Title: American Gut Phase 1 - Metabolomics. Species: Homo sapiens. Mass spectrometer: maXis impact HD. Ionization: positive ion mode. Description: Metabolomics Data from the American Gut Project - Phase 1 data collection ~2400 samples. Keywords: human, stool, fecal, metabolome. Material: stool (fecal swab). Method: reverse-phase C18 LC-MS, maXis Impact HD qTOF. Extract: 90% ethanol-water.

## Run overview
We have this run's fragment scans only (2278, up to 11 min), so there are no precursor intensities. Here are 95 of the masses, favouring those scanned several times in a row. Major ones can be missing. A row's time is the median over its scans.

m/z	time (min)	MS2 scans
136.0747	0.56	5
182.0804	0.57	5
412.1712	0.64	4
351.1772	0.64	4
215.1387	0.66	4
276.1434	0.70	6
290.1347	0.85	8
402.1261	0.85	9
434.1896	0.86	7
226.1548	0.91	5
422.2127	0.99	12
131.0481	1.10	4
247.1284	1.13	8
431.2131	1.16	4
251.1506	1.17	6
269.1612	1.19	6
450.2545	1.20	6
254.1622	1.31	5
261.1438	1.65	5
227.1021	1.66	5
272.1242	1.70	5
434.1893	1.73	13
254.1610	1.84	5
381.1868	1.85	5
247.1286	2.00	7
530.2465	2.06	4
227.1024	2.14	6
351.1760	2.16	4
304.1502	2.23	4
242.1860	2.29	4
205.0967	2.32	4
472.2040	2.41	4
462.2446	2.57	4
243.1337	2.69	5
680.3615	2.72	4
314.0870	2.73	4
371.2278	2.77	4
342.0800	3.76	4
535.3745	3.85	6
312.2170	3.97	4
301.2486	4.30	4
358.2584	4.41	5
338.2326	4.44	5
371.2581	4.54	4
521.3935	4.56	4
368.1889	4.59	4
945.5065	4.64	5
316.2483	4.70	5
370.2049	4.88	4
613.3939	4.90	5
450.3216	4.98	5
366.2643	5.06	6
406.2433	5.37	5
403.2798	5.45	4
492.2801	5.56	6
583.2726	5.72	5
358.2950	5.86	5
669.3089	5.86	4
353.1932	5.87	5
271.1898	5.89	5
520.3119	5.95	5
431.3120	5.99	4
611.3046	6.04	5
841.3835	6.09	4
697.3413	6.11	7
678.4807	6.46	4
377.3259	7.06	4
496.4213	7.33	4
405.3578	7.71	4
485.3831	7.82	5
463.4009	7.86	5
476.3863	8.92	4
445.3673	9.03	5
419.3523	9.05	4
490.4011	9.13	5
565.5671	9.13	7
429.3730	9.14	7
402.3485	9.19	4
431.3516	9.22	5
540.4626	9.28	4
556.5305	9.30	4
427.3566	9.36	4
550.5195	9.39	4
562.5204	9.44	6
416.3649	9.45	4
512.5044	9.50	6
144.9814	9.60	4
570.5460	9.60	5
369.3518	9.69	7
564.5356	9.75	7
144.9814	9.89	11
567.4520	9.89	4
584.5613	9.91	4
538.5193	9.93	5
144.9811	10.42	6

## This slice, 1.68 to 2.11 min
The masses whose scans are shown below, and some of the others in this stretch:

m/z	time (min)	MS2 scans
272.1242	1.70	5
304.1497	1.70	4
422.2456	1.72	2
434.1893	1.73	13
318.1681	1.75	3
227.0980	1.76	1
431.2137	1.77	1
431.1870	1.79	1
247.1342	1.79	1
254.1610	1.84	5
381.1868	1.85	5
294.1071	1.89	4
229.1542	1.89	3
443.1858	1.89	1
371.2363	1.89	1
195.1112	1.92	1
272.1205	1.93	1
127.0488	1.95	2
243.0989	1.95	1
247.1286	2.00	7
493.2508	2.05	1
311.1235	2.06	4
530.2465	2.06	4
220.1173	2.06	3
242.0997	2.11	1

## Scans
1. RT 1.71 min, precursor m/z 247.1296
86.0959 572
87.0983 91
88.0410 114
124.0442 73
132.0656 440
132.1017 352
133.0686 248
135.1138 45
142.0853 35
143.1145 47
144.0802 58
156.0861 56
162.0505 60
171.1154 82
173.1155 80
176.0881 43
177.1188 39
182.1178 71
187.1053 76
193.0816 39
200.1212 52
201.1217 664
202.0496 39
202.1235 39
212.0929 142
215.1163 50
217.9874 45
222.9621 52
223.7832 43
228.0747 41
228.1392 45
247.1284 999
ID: Ion C10H19N2O5+, likely [M+H]+ of C10H18N2O5; structure open. Confidence 0.83. Class: Carboxylic acids and derivatives.
Peak formulas, by exact mass: 247.1284 = precursor | 201.1217 = C9H17N2O3+ | 193.0816 = C6H13N2O5+ | 173.1155 = C9H17O3+ | 142.0853 = C7H12NO2+ | 132.1017 = C6H14NO2+ | 132.0656 = C5H10NO3+ | 86.0959 = C5H12N+

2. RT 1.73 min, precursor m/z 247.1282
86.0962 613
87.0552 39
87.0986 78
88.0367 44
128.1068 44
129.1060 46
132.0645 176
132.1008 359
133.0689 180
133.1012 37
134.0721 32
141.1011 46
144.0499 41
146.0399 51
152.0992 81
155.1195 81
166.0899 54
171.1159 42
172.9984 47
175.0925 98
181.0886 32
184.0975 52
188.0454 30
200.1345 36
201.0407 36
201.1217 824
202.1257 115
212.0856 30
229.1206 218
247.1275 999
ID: Ion C10H19N2O5+, likely [M+H]+ of C10H18N2O5; structure open. This scan alone may not settle the call. Confidence 0.92.
Peak formulas, by exact mass: 247.1275 = precursor | 201.1217 = C9H17N2O3+ | 141.1011 = C7H13N2O+ | 132.1008 = C6H14NO2+ | 132.0645 = C5H10NO3+ | 128.1068 = C7H14NO+ | 87.0552 = C3H7N2O+ | 86.0962 = C5H12N+
Possible structures for C10H18N2O5 [M+H]+ (probability): 0.38 beta-Aspartylleucine, CC(C)CC(NC(=O)CC(N)C(=O)O)C(=O)O | 0.03 Asp-Ile, CCC(C)C(NC(=O)C(N)CC(=O)O)C(=O)O | 0.59 none of these

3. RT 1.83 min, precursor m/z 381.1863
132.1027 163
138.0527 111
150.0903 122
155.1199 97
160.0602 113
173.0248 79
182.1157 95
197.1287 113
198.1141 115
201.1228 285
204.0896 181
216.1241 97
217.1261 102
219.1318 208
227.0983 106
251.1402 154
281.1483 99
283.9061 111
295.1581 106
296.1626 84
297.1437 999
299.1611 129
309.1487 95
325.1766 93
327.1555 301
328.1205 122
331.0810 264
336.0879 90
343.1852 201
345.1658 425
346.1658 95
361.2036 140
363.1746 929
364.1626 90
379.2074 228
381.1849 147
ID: Ion C15H29N2O9+, likely [M+H]+ of C15H28N2O9; structure open. Confidence 0.92. Class: Carboxylic acids and derivatives. This scan alone may not settle the call.
Peak formulas, by exact mass: 381.1849 = precursor | 363.1746 = C15H27N2O8+ | 345.1658 = C15H25N2O7+ | 297.1437 = C14H21N2O5+ | 281.1483 = C14H21N2O4+ | 219.1318 = C9H19N2O4+ | 201.1228 = C9H17N2O3+ | 198.1141 = C13H14N2+• | 182.1157 = C10H16NO2+ | 160.0602 = C6H10NO4+ | 150.0903 = C9H12NO+

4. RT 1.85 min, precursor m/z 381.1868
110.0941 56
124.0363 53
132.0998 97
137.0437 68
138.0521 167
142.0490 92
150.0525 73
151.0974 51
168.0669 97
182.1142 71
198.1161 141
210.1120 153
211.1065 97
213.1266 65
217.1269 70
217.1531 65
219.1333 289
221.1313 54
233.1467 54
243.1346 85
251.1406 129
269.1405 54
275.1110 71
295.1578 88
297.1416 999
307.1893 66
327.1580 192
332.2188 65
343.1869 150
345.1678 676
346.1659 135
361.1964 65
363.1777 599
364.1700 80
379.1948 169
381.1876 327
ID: The ion is C15H29N2O9+. This scan alone may not settle the call.

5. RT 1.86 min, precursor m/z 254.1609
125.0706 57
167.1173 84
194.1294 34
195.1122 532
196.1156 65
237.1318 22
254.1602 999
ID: [M+H]+ of C11H19N5O2; a weak lead is Verpacamide A, NC(N)=NCCCC1NC(=O)C2CCCN2C1=O or something close to it. Confidence 0.59. Class: Carboxylic acids and derivatives.
Peak formulas, by exact mass: 254.1602 = precursor | 195.1122 = C10H15N2O2+ | 167.1173 = C9H15N2O+ | 125.0706 = C6H9N2O+

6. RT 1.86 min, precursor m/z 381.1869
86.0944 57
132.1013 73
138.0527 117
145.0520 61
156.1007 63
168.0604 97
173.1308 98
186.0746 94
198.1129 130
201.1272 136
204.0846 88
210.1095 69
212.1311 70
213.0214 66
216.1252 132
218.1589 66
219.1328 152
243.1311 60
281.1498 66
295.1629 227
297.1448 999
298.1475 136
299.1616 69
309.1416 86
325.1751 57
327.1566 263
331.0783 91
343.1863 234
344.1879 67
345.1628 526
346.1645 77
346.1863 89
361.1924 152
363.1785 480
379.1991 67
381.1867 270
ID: The ion is C15H29N2O9+. This scan alone may not settle the call.

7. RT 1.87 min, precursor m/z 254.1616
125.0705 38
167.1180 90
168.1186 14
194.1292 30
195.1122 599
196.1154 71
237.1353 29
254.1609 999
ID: [M+H]+ of C11H19N5O2; a weak lead is Verpacamide A, NC(N)=NCCCC1NC(=O)C2CCCN2C1=O or something close to it. Confidence 0.59. Class: Carboxylic acids and derivatives.
Peak formulas, by exact mass: 254.1609 = precursor | 195.1122 = C10H15N2O2+ | 167.1180 = C9H15N2O+ | 125.0705 = C6H9N2O+

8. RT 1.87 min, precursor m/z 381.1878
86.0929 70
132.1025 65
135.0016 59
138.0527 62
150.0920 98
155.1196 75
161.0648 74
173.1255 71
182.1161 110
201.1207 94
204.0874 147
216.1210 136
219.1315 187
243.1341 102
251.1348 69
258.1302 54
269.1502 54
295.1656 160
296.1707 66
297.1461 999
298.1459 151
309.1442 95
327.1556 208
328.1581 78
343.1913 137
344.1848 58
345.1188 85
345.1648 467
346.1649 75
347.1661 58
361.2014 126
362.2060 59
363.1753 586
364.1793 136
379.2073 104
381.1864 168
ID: Neutral losses: H2O to 363.1753, 2 H2O to 345.1648, 3 H2O to 327.1556.

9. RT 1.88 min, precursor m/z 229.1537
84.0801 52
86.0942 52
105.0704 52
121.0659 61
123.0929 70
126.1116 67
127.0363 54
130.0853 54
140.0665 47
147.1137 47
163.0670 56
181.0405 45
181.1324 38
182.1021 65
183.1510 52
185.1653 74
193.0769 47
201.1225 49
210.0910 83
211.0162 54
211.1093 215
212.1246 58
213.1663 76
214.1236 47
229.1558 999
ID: Neutral losses: C2H4 to 201.1225. Low-mass fragments fit 84.0801 C5H10N+. Possible markers: 84.0801 (lysine or pipecolate immonium).

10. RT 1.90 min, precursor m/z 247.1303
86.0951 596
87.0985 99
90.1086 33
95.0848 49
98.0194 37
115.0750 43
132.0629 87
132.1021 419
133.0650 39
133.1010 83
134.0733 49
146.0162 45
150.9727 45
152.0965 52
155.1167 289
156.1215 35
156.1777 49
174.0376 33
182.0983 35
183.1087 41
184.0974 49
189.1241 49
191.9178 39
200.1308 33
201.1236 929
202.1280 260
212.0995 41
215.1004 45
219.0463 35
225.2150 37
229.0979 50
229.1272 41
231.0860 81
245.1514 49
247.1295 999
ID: Neutral losses: CH2O2 to 201.1236. Low-mass fragments fit 133.1010 C10H13+, 132.1021 C6H14NO2+, 95.0848 C7H11+, 86.0951 C5H12N+. Possible markers: 86.0951 (leucine or isoleucine immonium).

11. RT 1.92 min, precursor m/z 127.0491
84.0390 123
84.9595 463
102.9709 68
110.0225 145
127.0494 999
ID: Ion C5H7N2O2+, likely [M+H]+ of C5H6N2O2; structure open.

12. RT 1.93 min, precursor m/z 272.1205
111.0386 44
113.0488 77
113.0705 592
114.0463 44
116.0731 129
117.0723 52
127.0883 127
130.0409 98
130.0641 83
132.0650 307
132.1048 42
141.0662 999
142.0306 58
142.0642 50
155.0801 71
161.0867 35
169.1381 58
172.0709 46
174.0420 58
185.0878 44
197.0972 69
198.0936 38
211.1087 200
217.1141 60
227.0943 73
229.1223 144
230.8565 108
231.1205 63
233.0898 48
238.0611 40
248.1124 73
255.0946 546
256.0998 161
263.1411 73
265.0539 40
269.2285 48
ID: Low-mass fragments fit 142.0642 C10H8N+, 132.0650 C5H10NO3+, 130.0641 C9H8N+, 113.0705 C5H9N2O+.

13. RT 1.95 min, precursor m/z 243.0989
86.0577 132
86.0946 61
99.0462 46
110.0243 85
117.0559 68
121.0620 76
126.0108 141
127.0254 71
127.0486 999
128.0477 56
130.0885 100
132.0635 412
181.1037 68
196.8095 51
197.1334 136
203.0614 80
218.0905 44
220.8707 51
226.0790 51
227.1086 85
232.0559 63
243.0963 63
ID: Ion formula probably C13H16NaO3+. This ion alone may not settle the call. Some main peaks are unassigned, so the spectrum may be mixed.

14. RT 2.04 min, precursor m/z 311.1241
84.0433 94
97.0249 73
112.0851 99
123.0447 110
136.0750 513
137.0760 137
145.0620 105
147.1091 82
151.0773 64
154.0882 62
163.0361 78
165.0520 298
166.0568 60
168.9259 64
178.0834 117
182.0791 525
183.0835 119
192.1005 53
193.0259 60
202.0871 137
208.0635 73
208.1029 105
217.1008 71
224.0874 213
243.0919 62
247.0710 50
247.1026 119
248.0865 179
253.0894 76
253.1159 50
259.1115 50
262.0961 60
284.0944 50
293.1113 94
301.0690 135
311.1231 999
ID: The ion is C14H19N2O6+.

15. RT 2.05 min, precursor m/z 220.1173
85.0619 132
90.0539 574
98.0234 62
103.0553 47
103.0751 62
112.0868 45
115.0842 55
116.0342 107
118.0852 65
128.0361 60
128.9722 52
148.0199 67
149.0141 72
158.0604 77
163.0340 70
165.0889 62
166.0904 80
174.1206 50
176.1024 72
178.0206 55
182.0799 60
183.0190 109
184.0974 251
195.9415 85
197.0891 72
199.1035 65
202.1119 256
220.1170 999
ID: Tentatively pantothenic acid, CC(C)(CO)C(O)C(=O)NCCC(=O)O (C9H17NO5, [M+H]+).

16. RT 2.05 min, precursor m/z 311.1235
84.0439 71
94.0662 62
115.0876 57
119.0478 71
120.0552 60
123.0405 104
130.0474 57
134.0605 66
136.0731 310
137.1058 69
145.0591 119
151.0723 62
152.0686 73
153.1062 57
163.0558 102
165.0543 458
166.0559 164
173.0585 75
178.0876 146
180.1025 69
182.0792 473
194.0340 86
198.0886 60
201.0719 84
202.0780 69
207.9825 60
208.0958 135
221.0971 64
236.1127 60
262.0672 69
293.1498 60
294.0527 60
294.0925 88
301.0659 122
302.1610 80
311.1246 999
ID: Neutral losses: C5H7NO3 to 182.0792. Low-mass fragments fit 145.0591 C5H9N2O3+, 137.1058 C8H13N2+, 84.0439 C4H6NO+.

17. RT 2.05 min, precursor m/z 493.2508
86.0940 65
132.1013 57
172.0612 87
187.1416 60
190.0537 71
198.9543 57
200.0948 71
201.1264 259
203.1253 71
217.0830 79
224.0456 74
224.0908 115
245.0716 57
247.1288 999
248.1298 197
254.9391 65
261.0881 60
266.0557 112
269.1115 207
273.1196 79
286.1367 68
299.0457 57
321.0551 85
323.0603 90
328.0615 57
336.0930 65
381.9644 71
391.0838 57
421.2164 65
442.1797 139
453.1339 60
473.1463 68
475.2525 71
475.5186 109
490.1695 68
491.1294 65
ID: This mass peaks at the same time as that of scan 1, and the two masses fit one molecule, C10H18N2O5, as [M+H]+ there and [2M+H]+ here. From this scan alone: The ion at 247.1288 would be the monomer if this is a proton-bound dimer. Low-mass fragments fit 132.1013 C6H14NO2+.

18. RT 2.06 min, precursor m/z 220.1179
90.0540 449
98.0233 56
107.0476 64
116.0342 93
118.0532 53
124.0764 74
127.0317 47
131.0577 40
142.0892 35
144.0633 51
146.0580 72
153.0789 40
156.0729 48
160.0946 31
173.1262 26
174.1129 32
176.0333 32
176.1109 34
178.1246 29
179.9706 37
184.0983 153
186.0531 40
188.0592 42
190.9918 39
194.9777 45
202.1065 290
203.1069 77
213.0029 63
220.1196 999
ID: Neutral losses: H2O to 202.1065. Low-mass fragments fit 116.0342 C4H6NO3+, 90.0540 C3H8NO2+.

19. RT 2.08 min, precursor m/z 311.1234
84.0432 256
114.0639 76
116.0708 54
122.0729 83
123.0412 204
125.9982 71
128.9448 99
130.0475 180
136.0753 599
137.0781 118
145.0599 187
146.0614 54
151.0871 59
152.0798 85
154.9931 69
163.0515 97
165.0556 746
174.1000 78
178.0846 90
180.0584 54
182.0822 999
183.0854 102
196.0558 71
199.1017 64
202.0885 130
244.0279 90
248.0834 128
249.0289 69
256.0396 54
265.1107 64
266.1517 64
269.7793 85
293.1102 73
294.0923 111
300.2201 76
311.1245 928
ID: Low-mass fragments fit 145.0599 C5H9N2O3+, 136.0753 C8H10NO+, 116.0708 C5H10NO2+, 84.0432 C4H6NO+. Possible markers: 136.0753 (tyrosine immonium), 84.0432 (glutamate or glutamine fragment). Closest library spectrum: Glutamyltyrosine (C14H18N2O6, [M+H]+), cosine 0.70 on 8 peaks; too weak to name it.

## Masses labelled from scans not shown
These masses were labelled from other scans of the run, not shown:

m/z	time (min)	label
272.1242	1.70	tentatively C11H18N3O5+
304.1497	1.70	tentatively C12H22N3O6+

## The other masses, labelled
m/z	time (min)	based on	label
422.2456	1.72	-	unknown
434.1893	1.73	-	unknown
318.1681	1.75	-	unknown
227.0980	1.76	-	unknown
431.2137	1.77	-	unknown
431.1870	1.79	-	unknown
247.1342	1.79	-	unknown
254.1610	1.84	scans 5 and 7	tentatively Verpacamide A or an isomer, C11H19N5O2 [M+H]+
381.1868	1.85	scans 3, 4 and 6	probably C15H28N2O9 [M+H]+
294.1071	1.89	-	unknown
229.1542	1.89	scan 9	unknown
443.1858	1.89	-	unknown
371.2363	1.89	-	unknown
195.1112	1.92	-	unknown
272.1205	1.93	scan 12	unknown
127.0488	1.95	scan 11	probably C5H6N2O2 [M+H]+
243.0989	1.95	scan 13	tentatively C13H16NaO3+ (the spectrum may be mixed)
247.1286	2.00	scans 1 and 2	probably C10H18N2O5 [M+H]+
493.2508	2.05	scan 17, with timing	probably [2M+H]+ of the molecule that gives 247.1286 (C10H18N2O5)
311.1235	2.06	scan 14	probably C14H19N2O6+
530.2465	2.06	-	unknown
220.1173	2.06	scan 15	tentatively pantothenic acid, C9H17NO5 [M+H]+
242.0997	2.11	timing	probably [M+Na]+ of the molecule that gives 220.1173 (tentatively pantothenic acid)

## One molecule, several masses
- At 2.00 min, 2 masses probably come from one molecule, C10H18N2O5: 247.1286 [M+H]+ and 493.2508 [2M+H]+.
- At 2.06 min, 2 masses probably come from one molecule, tentatively pantothenic acid (C9H17NO5): 220.1173 [M+H]+ and 242.0997 [M+Na]+.